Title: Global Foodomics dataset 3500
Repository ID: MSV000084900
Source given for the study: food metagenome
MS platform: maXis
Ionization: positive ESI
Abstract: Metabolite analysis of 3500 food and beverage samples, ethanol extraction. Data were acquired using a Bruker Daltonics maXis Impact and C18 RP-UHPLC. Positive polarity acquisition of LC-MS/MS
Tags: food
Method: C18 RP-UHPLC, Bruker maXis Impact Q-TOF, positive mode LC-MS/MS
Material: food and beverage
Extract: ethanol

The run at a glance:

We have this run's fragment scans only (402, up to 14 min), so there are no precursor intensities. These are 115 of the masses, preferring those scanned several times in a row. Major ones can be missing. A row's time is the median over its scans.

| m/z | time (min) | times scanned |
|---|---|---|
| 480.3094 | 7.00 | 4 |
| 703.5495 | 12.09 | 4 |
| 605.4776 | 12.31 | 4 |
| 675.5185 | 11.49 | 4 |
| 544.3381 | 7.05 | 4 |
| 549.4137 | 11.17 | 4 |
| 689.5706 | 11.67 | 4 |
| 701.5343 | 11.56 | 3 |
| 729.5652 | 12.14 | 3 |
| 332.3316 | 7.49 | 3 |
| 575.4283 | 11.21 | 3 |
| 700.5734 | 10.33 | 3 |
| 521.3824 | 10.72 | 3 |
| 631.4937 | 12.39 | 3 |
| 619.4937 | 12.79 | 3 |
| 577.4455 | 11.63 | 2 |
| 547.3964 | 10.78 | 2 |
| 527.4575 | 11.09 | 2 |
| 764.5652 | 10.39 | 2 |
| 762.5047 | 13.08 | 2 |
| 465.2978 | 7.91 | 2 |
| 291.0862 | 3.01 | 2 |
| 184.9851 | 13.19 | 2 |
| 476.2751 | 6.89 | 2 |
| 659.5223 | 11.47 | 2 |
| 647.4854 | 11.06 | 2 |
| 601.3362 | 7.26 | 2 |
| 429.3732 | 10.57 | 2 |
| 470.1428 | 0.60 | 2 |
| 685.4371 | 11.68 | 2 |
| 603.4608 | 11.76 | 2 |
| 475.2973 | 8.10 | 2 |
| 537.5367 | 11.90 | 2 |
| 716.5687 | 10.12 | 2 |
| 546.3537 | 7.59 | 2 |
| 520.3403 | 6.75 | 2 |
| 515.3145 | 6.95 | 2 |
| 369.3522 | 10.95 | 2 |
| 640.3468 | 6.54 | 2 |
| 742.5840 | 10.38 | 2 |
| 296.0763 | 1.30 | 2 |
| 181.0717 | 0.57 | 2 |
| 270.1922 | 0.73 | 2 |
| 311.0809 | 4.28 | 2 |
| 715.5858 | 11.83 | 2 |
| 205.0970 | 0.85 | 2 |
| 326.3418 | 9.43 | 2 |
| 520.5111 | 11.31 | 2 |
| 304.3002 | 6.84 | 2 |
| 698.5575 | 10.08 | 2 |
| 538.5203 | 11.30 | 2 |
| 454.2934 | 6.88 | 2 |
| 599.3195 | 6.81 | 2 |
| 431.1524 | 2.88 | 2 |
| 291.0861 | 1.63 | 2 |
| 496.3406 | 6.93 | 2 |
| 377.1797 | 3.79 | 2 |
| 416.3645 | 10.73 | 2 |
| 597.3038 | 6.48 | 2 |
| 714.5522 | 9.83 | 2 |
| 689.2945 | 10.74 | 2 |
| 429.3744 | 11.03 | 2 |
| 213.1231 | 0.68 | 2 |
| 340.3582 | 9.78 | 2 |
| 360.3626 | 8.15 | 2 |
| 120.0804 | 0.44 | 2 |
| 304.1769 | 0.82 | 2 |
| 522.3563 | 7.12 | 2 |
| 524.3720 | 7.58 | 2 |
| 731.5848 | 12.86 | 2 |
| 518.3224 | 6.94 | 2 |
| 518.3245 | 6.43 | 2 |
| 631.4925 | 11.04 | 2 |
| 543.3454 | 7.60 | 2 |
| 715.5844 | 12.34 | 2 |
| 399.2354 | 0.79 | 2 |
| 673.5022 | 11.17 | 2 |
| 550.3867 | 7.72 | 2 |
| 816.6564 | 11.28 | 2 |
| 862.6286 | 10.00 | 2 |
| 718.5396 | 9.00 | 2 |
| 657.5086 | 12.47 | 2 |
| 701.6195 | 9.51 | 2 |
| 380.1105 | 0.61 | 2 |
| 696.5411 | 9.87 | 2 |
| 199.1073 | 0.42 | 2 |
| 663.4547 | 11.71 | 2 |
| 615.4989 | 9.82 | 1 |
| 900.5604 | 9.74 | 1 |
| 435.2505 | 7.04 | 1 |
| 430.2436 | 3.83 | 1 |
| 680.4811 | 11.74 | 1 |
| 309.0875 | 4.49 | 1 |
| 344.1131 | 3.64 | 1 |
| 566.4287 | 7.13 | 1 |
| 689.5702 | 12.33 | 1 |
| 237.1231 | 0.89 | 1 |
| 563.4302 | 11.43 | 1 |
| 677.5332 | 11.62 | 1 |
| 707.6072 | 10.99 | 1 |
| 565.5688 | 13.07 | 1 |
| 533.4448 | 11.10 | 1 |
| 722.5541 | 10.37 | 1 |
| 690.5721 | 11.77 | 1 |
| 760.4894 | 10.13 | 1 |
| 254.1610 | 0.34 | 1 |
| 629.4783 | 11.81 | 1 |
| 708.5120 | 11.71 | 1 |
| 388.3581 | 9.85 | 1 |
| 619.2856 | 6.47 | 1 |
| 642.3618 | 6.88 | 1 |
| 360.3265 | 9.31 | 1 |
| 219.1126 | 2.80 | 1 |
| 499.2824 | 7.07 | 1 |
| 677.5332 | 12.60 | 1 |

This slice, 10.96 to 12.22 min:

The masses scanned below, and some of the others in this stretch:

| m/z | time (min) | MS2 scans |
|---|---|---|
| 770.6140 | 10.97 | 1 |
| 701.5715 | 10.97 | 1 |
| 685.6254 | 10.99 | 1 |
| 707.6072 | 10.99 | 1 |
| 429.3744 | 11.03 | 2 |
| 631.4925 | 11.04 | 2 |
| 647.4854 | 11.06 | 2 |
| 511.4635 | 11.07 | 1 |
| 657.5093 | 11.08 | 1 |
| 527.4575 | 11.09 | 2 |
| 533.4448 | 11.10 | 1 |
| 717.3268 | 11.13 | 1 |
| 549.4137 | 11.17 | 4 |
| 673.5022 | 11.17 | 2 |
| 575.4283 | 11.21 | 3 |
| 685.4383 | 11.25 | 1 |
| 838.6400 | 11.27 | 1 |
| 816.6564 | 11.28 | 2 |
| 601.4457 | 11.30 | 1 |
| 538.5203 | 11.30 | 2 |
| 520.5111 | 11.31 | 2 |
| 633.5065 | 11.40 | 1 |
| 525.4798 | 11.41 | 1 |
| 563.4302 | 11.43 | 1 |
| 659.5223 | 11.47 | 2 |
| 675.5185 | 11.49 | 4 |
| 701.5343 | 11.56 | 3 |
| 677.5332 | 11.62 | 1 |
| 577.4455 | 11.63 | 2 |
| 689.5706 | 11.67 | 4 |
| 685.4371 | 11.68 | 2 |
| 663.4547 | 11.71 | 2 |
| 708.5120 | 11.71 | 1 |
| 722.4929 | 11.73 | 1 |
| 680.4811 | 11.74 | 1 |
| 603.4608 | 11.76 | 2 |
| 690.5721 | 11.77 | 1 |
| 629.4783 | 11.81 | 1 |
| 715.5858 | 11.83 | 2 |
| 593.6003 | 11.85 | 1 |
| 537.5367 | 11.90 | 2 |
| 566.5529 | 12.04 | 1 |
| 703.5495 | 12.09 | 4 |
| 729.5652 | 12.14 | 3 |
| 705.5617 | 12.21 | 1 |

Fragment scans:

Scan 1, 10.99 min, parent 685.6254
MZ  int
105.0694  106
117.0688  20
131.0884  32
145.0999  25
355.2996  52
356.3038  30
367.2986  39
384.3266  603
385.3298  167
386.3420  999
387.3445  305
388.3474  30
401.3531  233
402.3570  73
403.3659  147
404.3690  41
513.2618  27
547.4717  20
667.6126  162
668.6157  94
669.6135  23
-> Tentative composition C44H81N2O3+. Estimated probability 0.59.
Peak formulas, by exact mass:
  105.0694: C8H9+
  355.2996: C25H39O+
  384.3266: C26H42NO+
  386.3420: C26H44NO+
  401.3531: C26H45N2O+
  403.3659: C26H47N2O+
  667.6126: C44H79N2O2+
Chance of each structure for C44H80N2O3 [M+H]+:
  CCCCCCCCCCCCCCCCCC(=O)NCc1cccc(CNC(=O)CCCCCCCCCCC(O)CCCCCC)c1 26%
  not listed 74%

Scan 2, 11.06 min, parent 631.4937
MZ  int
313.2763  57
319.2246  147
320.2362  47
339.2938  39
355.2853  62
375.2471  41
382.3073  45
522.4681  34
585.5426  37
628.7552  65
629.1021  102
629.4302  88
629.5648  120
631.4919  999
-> Composition C37H68NaO6+; not identified further. A better scan would help confirm this.

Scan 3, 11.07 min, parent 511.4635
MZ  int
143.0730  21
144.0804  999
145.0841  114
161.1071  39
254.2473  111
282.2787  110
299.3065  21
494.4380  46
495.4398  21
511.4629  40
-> Neutral formula C34H58N2O ([M+H]+); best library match tryptamine-C24:0, SMILES C(CCCCCCCCCCCCCCCCCCCC)CCC(=O)NCCc1c[nH]c2ccccc12. Branching and double-bond position are not determined by this spectrum. Compound class: Organoheterocyclic compounds / Indoles and derivatives.
Peak formulas, by exact mass:
  144.0804: C10H10N+
  161.1071: C10H13N2+
  511.4629: precursor

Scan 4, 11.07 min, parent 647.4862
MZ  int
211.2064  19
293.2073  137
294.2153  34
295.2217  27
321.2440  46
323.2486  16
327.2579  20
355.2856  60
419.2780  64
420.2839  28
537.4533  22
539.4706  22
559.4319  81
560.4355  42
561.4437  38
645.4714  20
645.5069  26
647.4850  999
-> Tentative composition C37H68NaO7+. A better scan would help confirm this.

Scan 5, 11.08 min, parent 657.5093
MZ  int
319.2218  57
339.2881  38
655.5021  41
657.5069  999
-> Composition C39H70NaO6+; not identified further. A better scan would help confirm this.

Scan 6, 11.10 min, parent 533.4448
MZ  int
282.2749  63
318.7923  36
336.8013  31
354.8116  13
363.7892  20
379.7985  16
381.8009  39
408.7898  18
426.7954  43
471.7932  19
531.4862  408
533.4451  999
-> Comes out with scan 3, and the two masses fit one molecule, C34H58N2O, as [M+H]+ there and [M+Na]+ here. That would make the ion C34H58N2NaO+.

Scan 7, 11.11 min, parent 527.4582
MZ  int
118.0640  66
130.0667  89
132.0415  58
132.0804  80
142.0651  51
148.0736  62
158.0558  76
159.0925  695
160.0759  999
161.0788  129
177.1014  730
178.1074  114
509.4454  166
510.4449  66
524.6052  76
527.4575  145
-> Mass differences fit H2O to 509.4454. Small ions: 142.0651 C10H8N+, 132.0804 C9H10N+.

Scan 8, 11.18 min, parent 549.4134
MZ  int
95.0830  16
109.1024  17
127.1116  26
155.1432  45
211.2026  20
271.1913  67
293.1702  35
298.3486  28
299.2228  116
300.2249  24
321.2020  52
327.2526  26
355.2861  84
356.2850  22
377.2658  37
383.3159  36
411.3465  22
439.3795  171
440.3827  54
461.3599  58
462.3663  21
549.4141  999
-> Tentative composition C31H58NaO6+.
Peak formulas, by exact mass:
  127.1116: C8H15O+
  155.1432: C10H19O+
  271.1913: C15H27O4+
  293.1702: C15H26NaO4+
  321.2020: C17H30NaO4+
  327.2526: C19H35O4+
  377.2658: C21H38NaO4+
  383.3159: C23H43O4+
  411.3465: C25H47O4+
  439.3795: C27H51O4+
  549.4141: precursor

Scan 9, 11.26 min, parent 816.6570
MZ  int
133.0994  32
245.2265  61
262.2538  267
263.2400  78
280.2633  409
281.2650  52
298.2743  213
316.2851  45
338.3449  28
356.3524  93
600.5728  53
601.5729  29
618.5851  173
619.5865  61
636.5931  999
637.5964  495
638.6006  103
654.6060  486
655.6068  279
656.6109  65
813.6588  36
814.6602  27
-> A weak lead: HexCer 40:1;O4, C46H89NO10, [M+H]+. Estimated probability 0.67.
Peak formulas, by exact mass:
  245.2265: C18H29+
  262.2538: C18H32N+
  280.2633: C18H34NO+
  298.2743: C18H36NO2+
  316.2851: C18H38NO3+
  356.3524: C22H46NO2+
  636.5931: C40H78NO4+

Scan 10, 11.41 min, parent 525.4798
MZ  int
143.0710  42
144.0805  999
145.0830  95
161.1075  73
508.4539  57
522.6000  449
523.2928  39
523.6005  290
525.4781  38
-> [M+H]+, C35H60N2O, CCCCCCCCCCCCCCCCCCCCCCCCC(=O)NCCc1c[nH]c2ccccc12, N-Pentacosanoyltryptamine [level 2] Chain isomers are possible. Belongs to Organoheterocyclic compounds / Indoles and derivatives.
Peak formulas, by exact mass:
  144.0805: C10H10N+
  161.1075: C10H13N2+
  525.4781: precursor

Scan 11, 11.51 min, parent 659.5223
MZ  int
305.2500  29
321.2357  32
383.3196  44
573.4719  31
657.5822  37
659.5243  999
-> Composition C39H72NaO6+; not identified further. A better scan would help confirm this.

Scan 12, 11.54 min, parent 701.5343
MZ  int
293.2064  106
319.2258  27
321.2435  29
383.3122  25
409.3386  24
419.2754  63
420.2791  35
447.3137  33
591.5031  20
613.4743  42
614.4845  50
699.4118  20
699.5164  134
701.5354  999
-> Tentative composition C41H74NaO7+. A better scan would help confirm this.

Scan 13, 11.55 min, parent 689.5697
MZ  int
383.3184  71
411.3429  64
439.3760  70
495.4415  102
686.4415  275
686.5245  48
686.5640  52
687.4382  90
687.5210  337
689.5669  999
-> Composition C41H78NaO6+; not identified further. A better scan would help confirm this.

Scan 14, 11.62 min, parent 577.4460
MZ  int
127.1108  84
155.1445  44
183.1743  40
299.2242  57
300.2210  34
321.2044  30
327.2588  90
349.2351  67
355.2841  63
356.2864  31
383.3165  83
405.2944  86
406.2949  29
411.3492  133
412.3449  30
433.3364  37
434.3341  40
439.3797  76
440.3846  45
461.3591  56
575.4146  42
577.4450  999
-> Tentative composition C33H62NaO6+. A better scan would help confirm this.

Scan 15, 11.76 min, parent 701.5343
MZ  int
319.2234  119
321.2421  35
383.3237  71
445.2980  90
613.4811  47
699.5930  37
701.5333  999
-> Tentative composition C41H74NaO7+.
Peak formulas, by exact mass:
  319.2234: C18H32NaO3+
  321.2421: C20H33O3+
  701.5333: precursor

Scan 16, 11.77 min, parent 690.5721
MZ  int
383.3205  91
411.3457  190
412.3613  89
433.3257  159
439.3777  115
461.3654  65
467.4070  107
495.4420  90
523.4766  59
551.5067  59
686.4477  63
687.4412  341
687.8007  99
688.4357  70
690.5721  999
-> Tentative composition C41H78NaO6+. The selected precursor is its M+1 isotope peak.

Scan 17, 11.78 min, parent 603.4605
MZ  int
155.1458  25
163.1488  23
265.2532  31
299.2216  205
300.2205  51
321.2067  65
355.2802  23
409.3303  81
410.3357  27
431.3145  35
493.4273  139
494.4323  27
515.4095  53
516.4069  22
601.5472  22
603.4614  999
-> Tentative composition C35H64NaO6+.
Peak formulas, by exact mass:
  265.2532: C18H33O+
  299.2216: C17H31O4+
  321.2067: C19H29O4+
  355.2802: C19H40NaO4+
  409.3303: C25H45O4+
  431.3145: C25H44NaO4+
  515.4095: C33H55O4+
  603.4614: precursor

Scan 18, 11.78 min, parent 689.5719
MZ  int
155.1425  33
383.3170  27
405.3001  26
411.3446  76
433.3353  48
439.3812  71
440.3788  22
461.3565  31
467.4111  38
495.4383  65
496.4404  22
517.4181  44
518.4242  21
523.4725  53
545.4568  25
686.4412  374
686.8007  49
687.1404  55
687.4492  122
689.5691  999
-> Composition C41H78NaO6+; not identified further. A better scan would help confirm this.

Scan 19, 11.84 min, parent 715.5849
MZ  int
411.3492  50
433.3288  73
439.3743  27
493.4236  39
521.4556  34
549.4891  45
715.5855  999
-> Ion C43H80NaO6+, likely [M+Na]+ of C43H80O6; structure open. Estimated probability 0.72.
Peak formulas, by exact mass:
  439.3743: C25H52NaO4+
  549.4891: C35H65O4+
  715.5855: precursor

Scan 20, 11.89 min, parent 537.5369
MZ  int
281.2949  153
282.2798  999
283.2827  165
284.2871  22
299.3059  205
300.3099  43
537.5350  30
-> [M+H]+ of C34H68N2O2; a weak lead is N-[2-(hexadecanoylamino)ethyl]hexadecanamide, CCCCCCCCCCCCCCCC(=O)NCCNC(=O)CCCCCCCCCCCCCCC or something close to it. Estimated probability 0.68. Likely class: Fatty Acyls.
Peak formulas, by exact mass:
  281.2949: C18H37N2+
  282.2798: C18H36NO+
  299.3059: C18H39N2O+
  537.5350: precursor

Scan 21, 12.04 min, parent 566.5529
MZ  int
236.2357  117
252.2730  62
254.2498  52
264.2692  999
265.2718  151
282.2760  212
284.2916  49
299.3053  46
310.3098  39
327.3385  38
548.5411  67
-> A weak lead: Cer 36:1;O2, C36H71NO3, [M+H]+. Estimated probability 0.65.
Peak formulas, by exact mass:
  236.2357: C16H30N+
  264.2692: C18H34N+
  548.5411: C36H70NO2+

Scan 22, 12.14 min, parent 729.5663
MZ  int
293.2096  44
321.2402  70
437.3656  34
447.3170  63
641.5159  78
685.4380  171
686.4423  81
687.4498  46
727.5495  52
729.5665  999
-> Tentative composition C43H78NaO7+. A better scan would help confirm this.

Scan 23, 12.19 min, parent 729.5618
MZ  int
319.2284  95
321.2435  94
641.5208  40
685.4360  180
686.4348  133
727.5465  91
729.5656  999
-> Tentative composition C43H78NaO7+. A better scan would help confirm this.

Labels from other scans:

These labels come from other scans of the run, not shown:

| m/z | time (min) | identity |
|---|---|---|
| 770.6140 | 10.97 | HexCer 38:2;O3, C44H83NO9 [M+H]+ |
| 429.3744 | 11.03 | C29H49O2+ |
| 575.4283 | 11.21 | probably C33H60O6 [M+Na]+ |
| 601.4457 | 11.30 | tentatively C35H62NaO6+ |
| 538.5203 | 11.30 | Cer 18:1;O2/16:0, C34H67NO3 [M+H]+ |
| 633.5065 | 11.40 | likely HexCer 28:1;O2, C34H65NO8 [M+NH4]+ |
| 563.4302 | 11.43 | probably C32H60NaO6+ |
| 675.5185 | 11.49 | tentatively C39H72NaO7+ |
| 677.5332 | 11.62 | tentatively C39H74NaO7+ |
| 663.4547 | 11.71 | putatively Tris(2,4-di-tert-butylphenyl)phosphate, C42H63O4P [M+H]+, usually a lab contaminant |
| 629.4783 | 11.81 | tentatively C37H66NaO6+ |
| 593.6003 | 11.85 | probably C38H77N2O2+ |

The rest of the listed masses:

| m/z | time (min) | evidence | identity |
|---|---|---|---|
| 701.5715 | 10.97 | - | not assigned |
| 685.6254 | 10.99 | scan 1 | tentatively C44H81N2O3+ |
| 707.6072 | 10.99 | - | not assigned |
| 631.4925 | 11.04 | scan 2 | probably C37H68NaO6+ |
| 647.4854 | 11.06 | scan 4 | tentatively C37H68NaO7+ |
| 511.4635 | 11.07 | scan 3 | putatively tryptamine-C24:0 or an isomer, C34H58N2O [M+H]+ |
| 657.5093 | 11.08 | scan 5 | probably C39H70NaO6+ |
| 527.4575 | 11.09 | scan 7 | not assigned |
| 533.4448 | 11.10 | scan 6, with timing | probably [M+Na]+ of the molecule that gives 511.4635 (putatively tryptamine-C24:0 or an isomer) |
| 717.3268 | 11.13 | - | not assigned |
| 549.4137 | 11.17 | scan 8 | tentatively C31H58NaO6+ |
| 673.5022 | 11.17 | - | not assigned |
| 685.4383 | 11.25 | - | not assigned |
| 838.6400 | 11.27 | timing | probably [M+Na]+ of the molecule that gives 816.6564 (tentatively HexCer 40:1;O4) |
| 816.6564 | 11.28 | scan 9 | tentatively HexCer 40:1;O4, C46H89NO10 [M+H]+ |
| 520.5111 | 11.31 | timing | probably [M+H-H2O]+ of the molecule that gives 538.5203 (Cer 18:1;O2/16:0) |
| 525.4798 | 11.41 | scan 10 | putatively N-Pentacosanoyltryptamine or an isomer, C35H60N2O [M+H]+ |
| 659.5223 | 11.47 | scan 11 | probably C39H72NaO6+ |
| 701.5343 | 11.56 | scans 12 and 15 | tentatively C41H74NaO7+ |
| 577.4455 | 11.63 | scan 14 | tentatively C33H62NaO6+ |
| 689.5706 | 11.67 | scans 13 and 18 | probably C41H78NaO6+ |
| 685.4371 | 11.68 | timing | probably [M+Na]+ of the molecule that gives 663.4547 (putatively Tris(2,4-di-tert-butylphenyl)phosphate), usually a lab contaminant |
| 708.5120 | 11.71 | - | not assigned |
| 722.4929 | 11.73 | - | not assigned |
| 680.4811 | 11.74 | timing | probably [M+NH4]+ of the molecule that gives 663.4547 (putatively Tris(2,4-di-tert-butylphenyl)phosphate), usually a lab contaminant |
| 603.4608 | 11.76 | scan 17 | tentatively C35H64NaO6+ |
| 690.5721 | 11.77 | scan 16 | perhaps an isotope peak of C41H78NaO6+ |
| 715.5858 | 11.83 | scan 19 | probably C43H80O6 [M+Na]+ |
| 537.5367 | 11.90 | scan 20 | tentatively N-[2-(hexadecanoylamino)ethyl]hexadecanamide or an isomer, C34H68N2O2 [M+H]+, usually a lab contaminant |
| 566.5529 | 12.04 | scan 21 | tentatively Cer 36:1;O2, C36H71NO3 [M+H]+ |
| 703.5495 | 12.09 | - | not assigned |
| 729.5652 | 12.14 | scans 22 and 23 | tentatively C43H78NaO7+ |
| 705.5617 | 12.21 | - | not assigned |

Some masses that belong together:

- At 11.07 min, 2 masses probably come from one molecule, putatively tryptamine-C24:0 or an isomer (C34H58N2O): 511.4635 [M+H]+ and 533.4448 [M+Na]+.
- At 11.28 min, 2 masses probably come from one molecule, tentatively HexCer 40:1;O4 (C46H89NO10): 816.6564 [M+H]+ and 838.6400 [M+Na]+.
- At 11.30 min, 2 masses probably come from one molecule, Cer 18:1;O2/16:0 (C34H67NO3): 538.5203 [M+H]+ and 520.5111 [M+H-H2O]+.
- At 11.71 min, 3 masses probably come from one molecule, putatively Tris(2,4-di-tert-butylphenyl)phosphate (C42H63O4P), usually a lab contaminant: 663.4547 [M+H]+, 685.4371 [M+Na]+ and 680.4811 [M+NH4]+.